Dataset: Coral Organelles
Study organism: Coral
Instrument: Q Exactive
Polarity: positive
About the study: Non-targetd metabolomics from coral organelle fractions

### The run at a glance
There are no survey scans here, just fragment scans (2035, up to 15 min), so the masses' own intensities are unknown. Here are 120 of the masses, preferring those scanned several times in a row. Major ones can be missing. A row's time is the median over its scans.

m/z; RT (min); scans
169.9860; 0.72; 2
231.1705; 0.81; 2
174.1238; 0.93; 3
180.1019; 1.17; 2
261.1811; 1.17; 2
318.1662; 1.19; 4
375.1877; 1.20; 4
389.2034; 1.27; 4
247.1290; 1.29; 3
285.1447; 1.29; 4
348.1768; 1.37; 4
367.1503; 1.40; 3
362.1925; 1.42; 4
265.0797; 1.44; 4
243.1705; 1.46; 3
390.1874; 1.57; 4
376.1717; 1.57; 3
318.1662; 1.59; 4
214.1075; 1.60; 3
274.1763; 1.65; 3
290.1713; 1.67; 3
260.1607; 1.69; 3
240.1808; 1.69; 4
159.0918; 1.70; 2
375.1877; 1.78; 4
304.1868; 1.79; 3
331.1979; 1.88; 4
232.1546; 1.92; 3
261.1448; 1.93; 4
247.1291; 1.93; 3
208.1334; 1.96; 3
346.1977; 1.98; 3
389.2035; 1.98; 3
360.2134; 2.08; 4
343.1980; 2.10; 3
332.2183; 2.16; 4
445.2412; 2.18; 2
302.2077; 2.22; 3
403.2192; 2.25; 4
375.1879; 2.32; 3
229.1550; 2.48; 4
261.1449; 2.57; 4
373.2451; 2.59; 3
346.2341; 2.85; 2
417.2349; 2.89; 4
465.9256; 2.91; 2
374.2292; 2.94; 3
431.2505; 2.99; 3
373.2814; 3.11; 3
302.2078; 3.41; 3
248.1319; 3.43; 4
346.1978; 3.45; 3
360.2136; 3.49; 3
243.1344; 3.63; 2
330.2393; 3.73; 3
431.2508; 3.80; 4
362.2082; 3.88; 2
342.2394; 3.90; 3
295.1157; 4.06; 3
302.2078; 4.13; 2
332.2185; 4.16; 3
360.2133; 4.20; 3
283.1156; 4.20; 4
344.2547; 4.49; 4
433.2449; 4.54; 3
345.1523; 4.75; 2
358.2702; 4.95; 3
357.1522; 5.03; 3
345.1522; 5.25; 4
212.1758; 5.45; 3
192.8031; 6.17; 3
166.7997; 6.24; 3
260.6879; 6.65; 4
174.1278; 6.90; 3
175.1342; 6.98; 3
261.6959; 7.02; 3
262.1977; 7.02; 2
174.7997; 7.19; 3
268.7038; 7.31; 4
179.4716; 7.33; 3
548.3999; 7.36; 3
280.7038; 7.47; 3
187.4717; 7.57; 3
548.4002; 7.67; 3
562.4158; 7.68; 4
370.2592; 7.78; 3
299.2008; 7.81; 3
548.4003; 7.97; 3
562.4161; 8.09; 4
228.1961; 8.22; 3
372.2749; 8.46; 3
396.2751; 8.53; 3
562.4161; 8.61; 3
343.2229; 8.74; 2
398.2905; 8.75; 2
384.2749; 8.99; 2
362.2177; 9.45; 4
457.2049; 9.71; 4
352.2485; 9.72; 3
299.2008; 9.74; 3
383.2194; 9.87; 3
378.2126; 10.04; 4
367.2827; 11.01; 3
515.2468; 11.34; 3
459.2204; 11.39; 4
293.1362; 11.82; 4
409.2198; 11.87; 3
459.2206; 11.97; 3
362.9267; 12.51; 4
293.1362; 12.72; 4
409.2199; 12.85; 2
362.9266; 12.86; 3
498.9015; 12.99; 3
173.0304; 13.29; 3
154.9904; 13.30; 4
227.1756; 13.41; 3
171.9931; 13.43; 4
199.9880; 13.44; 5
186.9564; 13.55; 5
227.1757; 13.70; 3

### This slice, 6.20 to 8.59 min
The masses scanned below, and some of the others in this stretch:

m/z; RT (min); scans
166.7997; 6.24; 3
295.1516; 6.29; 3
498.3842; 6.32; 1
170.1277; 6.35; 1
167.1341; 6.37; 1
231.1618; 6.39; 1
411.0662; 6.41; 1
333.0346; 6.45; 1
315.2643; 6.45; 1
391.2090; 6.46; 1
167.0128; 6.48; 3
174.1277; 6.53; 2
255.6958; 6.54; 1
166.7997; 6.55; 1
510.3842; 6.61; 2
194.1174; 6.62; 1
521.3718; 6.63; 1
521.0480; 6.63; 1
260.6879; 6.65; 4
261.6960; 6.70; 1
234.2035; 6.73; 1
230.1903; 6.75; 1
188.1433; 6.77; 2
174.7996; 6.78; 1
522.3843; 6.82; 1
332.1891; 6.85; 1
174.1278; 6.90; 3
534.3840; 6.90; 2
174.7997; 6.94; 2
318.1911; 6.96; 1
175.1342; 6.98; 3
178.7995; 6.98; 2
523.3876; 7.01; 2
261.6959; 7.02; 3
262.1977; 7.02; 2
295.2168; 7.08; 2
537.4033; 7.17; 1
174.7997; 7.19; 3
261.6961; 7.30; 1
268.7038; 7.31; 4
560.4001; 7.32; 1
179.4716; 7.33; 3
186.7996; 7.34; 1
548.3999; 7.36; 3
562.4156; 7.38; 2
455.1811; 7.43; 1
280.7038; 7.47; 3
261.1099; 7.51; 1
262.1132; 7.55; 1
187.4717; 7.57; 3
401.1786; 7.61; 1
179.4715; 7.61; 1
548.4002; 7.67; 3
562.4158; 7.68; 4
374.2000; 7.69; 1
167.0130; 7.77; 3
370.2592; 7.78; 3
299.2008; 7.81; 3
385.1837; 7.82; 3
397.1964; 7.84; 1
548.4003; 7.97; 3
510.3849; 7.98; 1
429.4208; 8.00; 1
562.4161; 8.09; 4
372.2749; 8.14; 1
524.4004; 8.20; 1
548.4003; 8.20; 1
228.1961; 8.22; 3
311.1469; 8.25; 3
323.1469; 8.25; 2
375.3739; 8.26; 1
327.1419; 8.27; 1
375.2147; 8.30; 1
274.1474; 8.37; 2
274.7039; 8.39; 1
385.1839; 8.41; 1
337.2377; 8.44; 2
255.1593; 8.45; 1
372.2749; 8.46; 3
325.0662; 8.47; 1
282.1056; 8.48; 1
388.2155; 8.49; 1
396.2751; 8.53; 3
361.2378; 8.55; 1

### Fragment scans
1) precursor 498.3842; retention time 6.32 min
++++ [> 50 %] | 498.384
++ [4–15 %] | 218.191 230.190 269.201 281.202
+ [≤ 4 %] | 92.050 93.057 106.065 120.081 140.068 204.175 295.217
Small ions: 106.065 C7H8N+, 92.050 C6H6N+. Tentative formulas, best first: C34H48N3+, score 0.42. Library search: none.

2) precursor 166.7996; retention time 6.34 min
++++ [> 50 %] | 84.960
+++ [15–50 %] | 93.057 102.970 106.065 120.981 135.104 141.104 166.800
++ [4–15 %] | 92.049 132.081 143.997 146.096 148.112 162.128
No confident formula. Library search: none.

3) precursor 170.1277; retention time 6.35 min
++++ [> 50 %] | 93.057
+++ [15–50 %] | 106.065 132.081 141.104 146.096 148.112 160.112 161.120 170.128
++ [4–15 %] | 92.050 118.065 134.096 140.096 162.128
No confident formula. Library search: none.

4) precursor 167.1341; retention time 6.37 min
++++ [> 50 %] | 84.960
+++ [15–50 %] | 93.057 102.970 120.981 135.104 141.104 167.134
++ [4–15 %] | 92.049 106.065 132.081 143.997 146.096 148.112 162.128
No confident formula. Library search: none.

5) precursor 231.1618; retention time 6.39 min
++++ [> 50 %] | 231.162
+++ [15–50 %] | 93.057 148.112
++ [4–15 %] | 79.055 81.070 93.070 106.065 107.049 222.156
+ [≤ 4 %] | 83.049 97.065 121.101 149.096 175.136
Small ions: 148.112 C10H14N+, 106.065 C7H8N+, 81.070 C6H9+. No confident formula. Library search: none.

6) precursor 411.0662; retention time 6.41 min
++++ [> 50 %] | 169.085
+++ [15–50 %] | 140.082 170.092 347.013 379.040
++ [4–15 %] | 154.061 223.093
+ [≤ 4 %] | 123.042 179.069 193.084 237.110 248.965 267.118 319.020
Neutral losses: CH4O to 379.040. Small ions: 170.092 C7H12N3O2+, 154.061 C6H8N3O2+, 140.082 C6H10N3O+. Tentative formulas, best first: C10H16N6O10P+, score 0.09. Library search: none.

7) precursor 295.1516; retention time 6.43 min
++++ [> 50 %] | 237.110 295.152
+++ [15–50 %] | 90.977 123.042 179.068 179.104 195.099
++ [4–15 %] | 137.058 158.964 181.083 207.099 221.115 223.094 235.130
Tentative composition C14H24NaO5+.
Assigned peaks:
123.042 = C5H8NaO2+ (C9H16O3 lost)
137.058 = C6H10NaO2+ (C8H14O3 lost)
179.068 = C8H12NaO3+ (C6H12O2 lost)
179.104 = C9H16NaO2+ (C5H8O3 lost)
181.083 = C8H14NaO3+ (C6H10O2 lost)
195.099 = C9H16NaO3+ (C5H8O2 lost)
207.099 = C10H16NaO3+ (C4H8O2 lost)
221.115 = C11H18NaO3+ (C3H6O2 lost)
223.094 = C10H16NaO4+ (C4H8O lost)
235.130 = C12H20NaO3+ (C2H4O2 lost)
237.110 = C11H18NaO4+ (C3H6O lost)
295.152 = C14H24NaO5+ precursor

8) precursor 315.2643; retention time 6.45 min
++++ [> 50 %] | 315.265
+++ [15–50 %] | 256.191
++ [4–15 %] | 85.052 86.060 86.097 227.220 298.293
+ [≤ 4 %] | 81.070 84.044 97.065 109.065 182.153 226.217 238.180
Neutral losses: C3H9N to 256.191. Small ions: 109.065 C7H9O+, 97.065 C6H9O+, 86.097 C5H12N+, 86.060 C4H8NO+, 84.044 C4H6NO+, 81.070 C6H9+. Often a marker: 86.097 (leucine or isoleucine immonium), 84.044 (glutamate or glutamine fragment); isomers are possible. No confident formula. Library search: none.

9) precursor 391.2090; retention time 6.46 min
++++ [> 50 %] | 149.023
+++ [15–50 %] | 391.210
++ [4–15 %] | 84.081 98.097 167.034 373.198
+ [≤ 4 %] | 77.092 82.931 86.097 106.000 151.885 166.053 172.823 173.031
Ion C20H32NaO6+, likely [M+Na]+ of C20H32O6; structure open. This scan alone may not settle the call.
Assigned peaks:
149.023 = C8H5O3+
167.034 = C8H7O4+
373.198 = C20H30NaO5+ (H2O lost)
391.210 = C20H32NaO6+ precursor

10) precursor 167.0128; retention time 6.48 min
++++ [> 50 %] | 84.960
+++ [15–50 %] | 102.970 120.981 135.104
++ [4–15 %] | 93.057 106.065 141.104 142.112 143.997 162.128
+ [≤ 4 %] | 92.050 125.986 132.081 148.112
Probably not a sample metabolite as such: calcium adduct ion, CaC5H7N2O2+.

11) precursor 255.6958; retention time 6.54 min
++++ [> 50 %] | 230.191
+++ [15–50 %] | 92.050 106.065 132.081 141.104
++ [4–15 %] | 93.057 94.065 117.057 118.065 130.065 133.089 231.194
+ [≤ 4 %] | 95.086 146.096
No confident formula. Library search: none.

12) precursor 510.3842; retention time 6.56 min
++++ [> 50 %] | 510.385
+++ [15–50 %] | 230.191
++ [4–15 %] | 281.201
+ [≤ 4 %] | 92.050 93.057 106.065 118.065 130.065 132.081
Tentative formulas, best first: C35H48N3+, score 0.41. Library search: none.

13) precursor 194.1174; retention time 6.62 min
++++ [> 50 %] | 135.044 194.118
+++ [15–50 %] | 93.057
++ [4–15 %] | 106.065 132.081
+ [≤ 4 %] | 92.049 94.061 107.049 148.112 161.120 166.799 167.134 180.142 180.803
Ion C11H16NO2+, likely [M+H]+ of C11H15NO2; structure open.
Assigned peaks:
93.057 = C6H7N+•
106.065 = C7H8N+ (C4H8O2 lost)
107.049 = C7H7O+ (C4H9NO lost)
132.081 = C9H10N+ (C2H6O2 lost)
135.044 = C8H7O2+ (C3H9N lost)
148.112 = C10H14N+ (CH2O2 lost)
194.118 = C11H16NO2+ precursor

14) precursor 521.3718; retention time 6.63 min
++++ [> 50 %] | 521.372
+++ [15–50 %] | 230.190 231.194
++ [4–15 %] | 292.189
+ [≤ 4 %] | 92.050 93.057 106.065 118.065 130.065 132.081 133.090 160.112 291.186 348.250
Small ions: 160.112 C11H14N+, 132.081 C9H10N+, 130.065 C9H8N+, 118.065 C8H8N+, 106.065 C7H8N+, 92.050 C6H6N+. No confident formula. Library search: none.

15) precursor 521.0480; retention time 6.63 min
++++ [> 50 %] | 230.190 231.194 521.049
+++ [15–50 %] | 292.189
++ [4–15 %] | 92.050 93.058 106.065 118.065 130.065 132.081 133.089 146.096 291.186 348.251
Small ions: 146.096 C10H12N+, 132.081 C9H10N+, 130.065 C9H8N+, 118.065 C8H8N+, 106.065 C7H8N+, 92.050 C6H6N+. No confident formula. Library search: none.

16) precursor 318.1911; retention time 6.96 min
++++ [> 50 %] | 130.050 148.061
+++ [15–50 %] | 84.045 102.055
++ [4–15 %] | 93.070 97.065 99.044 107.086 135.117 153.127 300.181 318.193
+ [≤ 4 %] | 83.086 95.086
Ion C15H28NO6+, likely [M+H]+ of C15H27NO6; structure open.
Possible structures for C15H27NO6 [M+H]+ (probability):
O=C(O)CCC(NC(=O)CCCCCCCCCO)C(=O)O (in silico) 4%
3-hydroxydecanoyl glutamic acid, CCCCCCCC(O)CC(=O)NC(CCC(=O)O)C(=O)O (in silico) 4%
CCCCCC(O)CC(=O)C(C)NC(=O)CCC(O)C(=O)O 3%
none of these 89%
Assigned peaks:
84.045 = C4H6NO+
93.070 = C7H9+
97.065 = C6H9O+
99.044 = C5H7O2+
102.055 = C4H8NO2+
107.086 = C8H11+
130.050 = C5H8NO3+ (C10H20O3 lost)
135.117 = C10H15+ (C5H13NO6 lost)
148.061 = C5H10NO4+ (C10H18O2 lost)
153.127 = C10H17O+ (C5H11NO5 lost)
300.181 = C15H26NO5+ (H2O lost)
318.193 = C15H28NO6+ precursor

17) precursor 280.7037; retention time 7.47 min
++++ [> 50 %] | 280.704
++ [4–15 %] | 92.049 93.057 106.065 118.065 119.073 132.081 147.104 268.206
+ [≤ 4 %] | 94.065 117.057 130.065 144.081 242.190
No confident formula. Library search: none.

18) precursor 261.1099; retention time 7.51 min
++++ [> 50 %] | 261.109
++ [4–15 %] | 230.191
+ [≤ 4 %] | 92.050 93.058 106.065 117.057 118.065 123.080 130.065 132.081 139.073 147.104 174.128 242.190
Ion formula C13H18NaO4+; adduct and structure open. Another ion of the same compound would help confirm this.

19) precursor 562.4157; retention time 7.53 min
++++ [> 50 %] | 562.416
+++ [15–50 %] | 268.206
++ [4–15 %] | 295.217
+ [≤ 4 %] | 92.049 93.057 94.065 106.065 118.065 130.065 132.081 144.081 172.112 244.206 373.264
Small ions: 132.081 C9H10N+, 106.065 C7H8N+, 92.049 C6H6N+. Tentative formulas, best first: C39H52N3+, score 0.30. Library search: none.

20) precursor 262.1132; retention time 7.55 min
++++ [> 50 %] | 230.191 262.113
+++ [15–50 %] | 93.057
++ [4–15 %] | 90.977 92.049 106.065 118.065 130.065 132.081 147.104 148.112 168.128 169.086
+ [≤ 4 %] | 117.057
No confident formula. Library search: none.

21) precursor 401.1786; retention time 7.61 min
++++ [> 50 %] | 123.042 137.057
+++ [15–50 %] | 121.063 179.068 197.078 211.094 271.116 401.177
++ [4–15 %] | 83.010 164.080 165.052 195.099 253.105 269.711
Ion C17H30NaO9+, likely [M+Na]+ of C17H30O9; structure open. This scan alone may not settle the call.
Assigned peaks:
83.010 = C2H4NaO2+
121.063 = C6H10NaO+
123.042 = C5H8NaO2+
137.057 = C6H10NaO2+
165.052 = C7H10NaO3+
179.068 = C8H12NaO3+
195.099 = C9H16NaO3+
197.078 = C8H14NaO4+
211.094 = C9H16NaO4+ (C8H14O5 lost)
253.105 = C11H18NaO5+ (C6H12O4 lost)
271.116 = C11H20NaO6+ (C6H10O3 lost)
401.177 = C17H30NaO9+ precursor

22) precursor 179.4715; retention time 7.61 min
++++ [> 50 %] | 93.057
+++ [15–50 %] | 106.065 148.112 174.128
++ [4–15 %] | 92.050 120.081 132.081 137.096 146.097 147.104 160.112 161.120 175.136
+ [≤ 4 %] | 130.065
No confident formula. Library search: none.

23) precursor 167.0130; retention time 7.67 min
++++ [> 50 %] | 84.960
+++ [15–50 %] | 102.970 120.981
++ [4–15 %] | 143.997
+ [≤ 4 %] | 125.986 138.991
Reads as inorganic or metal-containing ion.

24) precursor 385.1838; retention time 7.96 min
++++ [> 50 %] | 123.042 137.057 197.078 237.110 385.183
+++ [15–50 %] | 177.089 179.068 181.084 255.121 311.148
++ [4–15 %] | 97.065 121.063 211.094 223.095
Tentative composition C17H30NaO8+.
Assigned peaks:
97.065 = C6H9O+
121.063 = C6H10NaO+
123.042 = C5H8NaO2+
137.057 = C6H10NaO2+
177.089 = C9H14NaO2+
179.068 = C8H12NaO3+
181.084 = C8H14NaO3+
197.078 = C8H14NaO4+ (C9H16O4 lost)
211.094 = C9H16NaO4+ (C8H14O4 lost)
223.095 = C10H16NaO4+ (C7H14O4 lost)
237.110 = C11H18NaO4+ (C6H12O4 lost)
255.121 = C11H20NaO5+ (C6H10O3 lost)
311.148 = C14H24NaO6+ (C3H6O2 lost)
385.183 = C17H30NaO8+ precursor

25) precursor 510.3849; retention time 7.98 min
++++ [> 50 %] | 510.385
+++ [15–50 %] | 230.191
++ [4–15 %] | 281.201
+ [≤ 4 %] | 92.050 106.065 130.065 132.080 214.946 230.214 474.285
Small ions: 92.050 C6H6N+. Tentative formulas, best first: C35H48N3+, score 0.31. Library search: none.

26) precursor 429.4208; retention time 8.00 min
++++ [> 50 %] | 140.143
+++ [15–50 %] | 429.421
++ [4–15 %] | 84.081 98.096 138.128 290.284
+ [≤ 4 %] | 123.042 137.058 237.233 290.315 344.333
[M+H]+ of C29H52N2; a weak lead is CC(C)=CCNCCCCN(CC=C(C)C)CC1C(C)=CCC2C(C)(C)CCCC12C or something close to it.
Possible structures for C29H52N2 [M+H]+ (probability):
CC(C)=CCNCCCCN(CC=C(C)C)CC1C(C)=CCC2C(C)(C)CCCC12C 25%
none of these 75%
Assigned peaks:
84.081 = C5H10N+
98.096 = C6H12N+
138.128 = C9H16N+
140.143 = C9H18N+
290.284 = C20H36N+ (C9H17N lost)
429.421 = C29H53N2+ precursor

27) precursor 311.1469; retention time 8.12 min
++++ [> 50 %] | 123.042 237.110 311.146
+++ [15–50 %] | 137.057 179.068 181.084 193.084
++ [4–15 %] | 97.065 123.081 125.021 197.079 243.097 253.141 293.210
Ion C14H24NaO6+, likely [M+Na]+ of C14H24O6; structure open.
Assigned peaks:
97.065 = C6H9O+
123.042 = C5H8NaO2+ (C9H16O4 lost)
123.081 = C8H11O+ (C6H13NaO5 lost)
125.021 = C4H6NaO3+ (C10H18O3 lost)
137.057 = C6H10NaO2+ (C8H14O4 lost)
179.068 = C8H12NaO3+ (C6H12O3 lost)
181.084 = C8H14NaO3+ (C6H10O3 lost)
193.084 = C9H14NaO3+ (C5H10O3 lost)
197.079 = C8H14NaO4+ (C6H10O2 lost)
237.110 = C11H18NaO4+ (C3H6O2 lost)
253.141 = C12H22NaO4+ (C2H2O2 lost)
311.146 = C14H24NaO6+ precursor

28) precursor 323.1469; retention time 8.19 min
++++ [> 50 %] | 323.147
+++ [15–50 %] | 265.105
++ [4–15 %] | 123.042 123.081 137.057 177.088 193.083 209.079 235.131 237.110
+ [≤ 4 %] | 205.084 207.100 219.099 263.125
Ion C15H24NaO6+, likely [M+Na]+ of C15H24O6; structure open.
Assigned peaks:
123.042 = C5H8NaO2+
123.081 = C8H11O+
137.057 = C6H10NaO2+ (C9H14O4 lost)
177.088 = C9H14NaO2+ (C6H10O4 lost)
193.083 = C9H14NaO3+ (C6H10O3 lost)
205.084 = C10H14NaO3+ (C5H10O3 lost)
207.100 = C10H16NaO3+ (C5H8O3 lost)
209.079 = C9H14NaO4+ (C6H10O2 lost)
219.099 = C11H16NaO3+ (C4H8O3 lost)
235.131 = C12H20NaO3+ (C3H4O3 lost)
237.110 = C11H18NaO4+ (C4H6O2 lost)
263.125 = C13H20NaO4+ (C2H4O2 lost)
265.105 = C12H18NaO5+ (C3H6O lost)
323.147 = C15H24NaO6+ precursor

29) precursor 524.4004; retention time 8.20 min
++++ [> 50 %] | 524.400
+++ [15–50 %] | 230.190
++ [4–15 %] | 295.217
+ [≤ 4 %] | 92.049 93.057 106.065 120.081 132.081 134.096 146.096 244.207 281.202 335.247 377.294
Tentative composition C36H50N3+. Class: Pyridines and derivatives.
Possible structures for C36H50N3 [M]+ (probability):
C(=CCc1cccnc1)CCCCCCCC[n+]1cccc(CCCCCCC=CCCc2cccnc2)c1 12%
none of these 88%
Assigned peaks:
92.049 = C6H6N+
106.065 = C7H8N+
230.190 = C16H24N+
295.217 = C20H27N2+
524.400 = C36H50N3+ precursor

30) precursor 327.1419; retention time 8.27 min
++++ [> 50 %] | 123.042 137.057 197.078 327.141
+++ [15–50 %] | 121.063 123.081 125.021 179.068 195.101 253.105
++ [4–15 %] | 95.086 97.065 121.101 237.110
Ion C14H24NaO7+, likely [M+Na]+ of C14H24O7; structure open.
Assigned peaks:
95.086 = C7H11+
97.065 = C6H9O+
121.063 = C6H10NaO+
121.101 = C9H13+
123.042 = C5H8NaO2+
123.081 = C8H11O+
125.021 = C4H6NaO3+
137.057 = C6H10NaO2+ (C8H14O5 lost)
179.068 = C8H12NaO3+ (C6H12O4 lost)
195.101 = C11H15O3+
197.078 = C8H14NaO4+ (C6H10O3 lost)
237.110 = C11H18NaO4+ (C3H6O3 lost)
253.105 = C11H18NaO5+ (C3H6O2 lost)
327.141 = C14H24NaO7+ precursor

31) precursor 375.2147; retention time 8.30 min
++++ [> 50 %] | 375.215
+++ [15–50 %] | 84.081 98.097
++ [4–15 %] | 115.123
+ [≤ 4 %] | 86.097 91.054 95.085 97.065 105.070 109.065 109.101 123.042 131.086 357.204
Tentative formulas, best first: C18H27N6O3+, score 0.66. If right, neutral C18H26N6O3, [M+H]+. If C18H27N6O3+: assigned ions: 357.204 C18H25N6O2+, 115.123 C6H15N2+, 98.097 C6H12N+, 95.085 C7H11+, 86.097 C5H12N+, 84.081 C5H10N+. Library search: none.

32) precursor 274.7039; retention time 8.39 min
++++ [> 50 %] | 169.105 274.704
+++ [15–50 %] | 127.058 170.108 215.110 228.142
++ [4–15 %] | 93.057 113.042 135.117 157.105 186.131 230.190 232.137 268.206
No confident formula. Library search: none.

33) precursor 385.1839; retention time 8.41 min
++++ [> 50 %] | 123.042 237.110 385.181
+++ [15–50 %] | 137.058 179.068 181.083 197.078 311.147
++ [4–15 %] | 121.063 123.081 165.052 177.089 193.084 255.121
Small ions: 123.081 C8H11O+. Tentative formulas, best first: C17H30NaO8+, score 0.19. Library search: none.

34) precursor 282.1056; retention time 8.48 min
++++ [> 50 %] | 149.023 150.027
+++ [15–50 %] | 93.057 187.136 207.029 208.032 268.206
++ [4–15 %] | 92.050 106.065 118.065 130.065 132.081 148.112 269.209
Small ions: 130.065 C9H8N+, 118.065 C8H8N+, 92.050 C6H6N+. No confident formula. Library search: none.

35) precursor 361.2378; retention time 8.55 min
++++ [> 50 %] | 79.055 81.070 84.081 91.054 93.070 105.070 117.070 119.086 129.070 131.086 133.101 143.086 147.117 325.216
Neutral losses: 2 H2O to 325.216. Small ions: 147.117 C11H15+, 143.086 C11H11+, 133.101 C10H13+, 131.086 C10H11+, 129.070 C10H9+, 119.086 C9H11+, 117.070 C9H9+, 105.070 C8H9+, 93.070 C7H9+, 91.054 C7H7+, 84.081 C5H10N+, 81.070 C6H9+, 79.055 C6H7+. Often a marker: 91.054 (benzyl or tropylium), 84.081 (lysine or pipecolate immonium); isomers are possible. No confident formula. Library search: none.

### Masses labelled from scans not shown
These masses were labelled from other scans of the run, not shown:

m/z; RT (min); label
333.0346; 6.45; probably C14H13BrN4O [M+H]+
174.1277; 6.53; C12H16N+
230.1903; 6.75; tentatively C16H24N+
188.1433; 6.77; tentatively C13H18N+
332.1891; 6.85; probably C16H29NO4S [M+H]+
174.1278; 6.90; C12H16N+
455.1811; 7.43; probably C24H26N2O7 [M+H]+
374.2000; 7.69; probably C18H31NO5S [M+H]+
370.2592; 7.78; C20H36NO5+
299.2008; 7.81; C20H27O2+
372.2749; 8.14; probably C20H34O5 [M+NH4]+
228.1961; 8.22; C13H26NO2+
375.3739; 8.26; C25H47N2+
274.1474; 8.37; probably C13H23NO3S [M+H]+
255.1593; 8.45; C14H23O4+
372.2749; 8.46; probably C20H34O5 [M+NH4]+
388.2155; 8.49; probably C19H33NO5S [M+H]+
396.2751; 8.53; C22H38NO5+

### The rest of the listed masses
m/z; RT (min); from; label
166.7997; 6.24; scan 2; not assigned
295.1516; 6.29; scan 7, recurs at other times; tentatively C14H24NaO5+ (perhaps background, or a peak's tail)
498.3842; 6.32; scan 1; not assigned
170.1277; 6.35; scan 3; not assigned
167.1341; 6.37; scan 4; not assigned
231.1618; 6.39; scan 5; not assigned
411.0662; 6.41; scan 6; not assigned
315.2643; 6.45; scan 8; not assigned
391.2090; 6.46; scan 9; probably C20H32O6 [M+Na]+
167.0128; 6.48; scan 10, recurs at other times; probably a calcium adduct ion (perhaps background, or a peak's tail)
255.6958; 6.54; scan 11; not assigned
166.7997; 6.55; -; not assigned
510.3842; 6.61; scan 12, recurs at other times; not assigned (perhaps background, or a peak's tail)
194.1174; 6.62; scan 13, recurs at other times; probably C11H15NO2 [M+H]+ (perhaps background, or a peak's tail)
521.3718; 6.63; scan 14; not assigned
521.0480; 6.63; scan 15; not assigned
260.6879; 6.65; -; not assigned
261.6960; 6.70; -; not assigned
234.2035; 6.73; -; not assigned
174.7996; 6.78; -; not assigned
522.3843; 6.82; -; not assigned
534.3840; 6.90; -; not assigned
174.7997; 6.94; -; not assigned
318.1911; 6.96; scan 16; probably C15H27NO6 [M+H]+
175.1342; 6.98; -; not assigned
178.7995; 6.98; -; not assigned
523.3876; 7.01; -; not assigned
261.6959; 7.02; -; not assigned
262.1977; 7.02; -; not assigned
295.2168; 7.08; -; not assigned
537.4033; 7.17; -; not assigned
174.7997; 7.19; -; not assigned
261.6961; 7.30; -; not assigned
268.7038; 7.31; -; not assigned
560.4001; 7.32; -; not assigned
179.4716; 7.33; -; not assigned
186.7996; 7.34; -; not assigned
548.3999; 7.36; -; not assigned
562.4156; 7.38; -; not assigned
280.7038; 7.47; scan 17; not assigned
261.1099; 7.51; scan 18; probably C13H18NaO4+
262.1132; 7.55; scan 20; not assigned
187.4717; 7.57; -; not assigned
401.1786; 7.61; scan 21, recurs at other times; probably C17H30O9 [M+Na]+ (perhaps background, or a peak's tail)
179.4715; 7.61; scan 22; not assigned
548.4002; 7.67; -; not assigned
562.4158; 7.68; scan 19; not assigned
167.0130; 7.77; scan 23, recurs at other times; probably an inorganic or metal-containing ion (perhaps background, or a peak's tail)
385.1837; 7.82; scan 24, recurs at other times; tentatively C17H30NaO8+ (perhaps background, or a peak's tail)
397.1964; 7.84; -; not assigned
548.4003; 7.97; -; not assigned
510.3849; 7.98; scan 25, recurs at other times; not assigned (perhaps background, or a peak's tail)
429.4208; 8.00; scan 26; tentatively CC(C)=CCNCCCCN(CC=C(C)C)CC1C(C)=CCC2C(C)(C)CCCC12C or an isomer, C29H52N2 [M+H]+
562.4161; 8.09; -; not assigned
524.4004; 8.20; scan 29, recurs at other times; tentatively C36H50N3+ (perhaps background, or a peak's tail)
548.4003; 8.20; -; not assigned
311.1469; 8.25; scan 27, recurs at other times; probably C14H24O6 [M+Na]+ (perhaps background, or a peak's tail)
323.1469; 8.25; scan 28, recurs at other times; probably C15H24O6 [M+Na]+ (perhaps background, or a peak's tail)
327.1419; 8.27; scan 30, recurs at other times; probably C14H24O7 [M+Na]+ (perhaps background, or a peak's tail)
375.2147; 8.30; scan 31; not assigned
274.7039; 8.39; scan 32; not assigned
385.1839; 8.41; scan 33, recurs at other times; not assigned (perhaps background, or a peak's tail)
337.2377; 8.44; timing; probably [M+H-H2O]+ of the molecule that gives 372.2749 (C20H34O5)
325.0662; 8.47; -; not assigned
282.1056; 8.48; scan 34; not assigned
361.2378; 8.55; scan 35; not assigned

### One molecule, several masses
- At 8.46 min, 2 masses probably come from one molecule, C20H34O5: 372.2749 [M+NH4]+ and 337.2377 [M+H-H2O]+.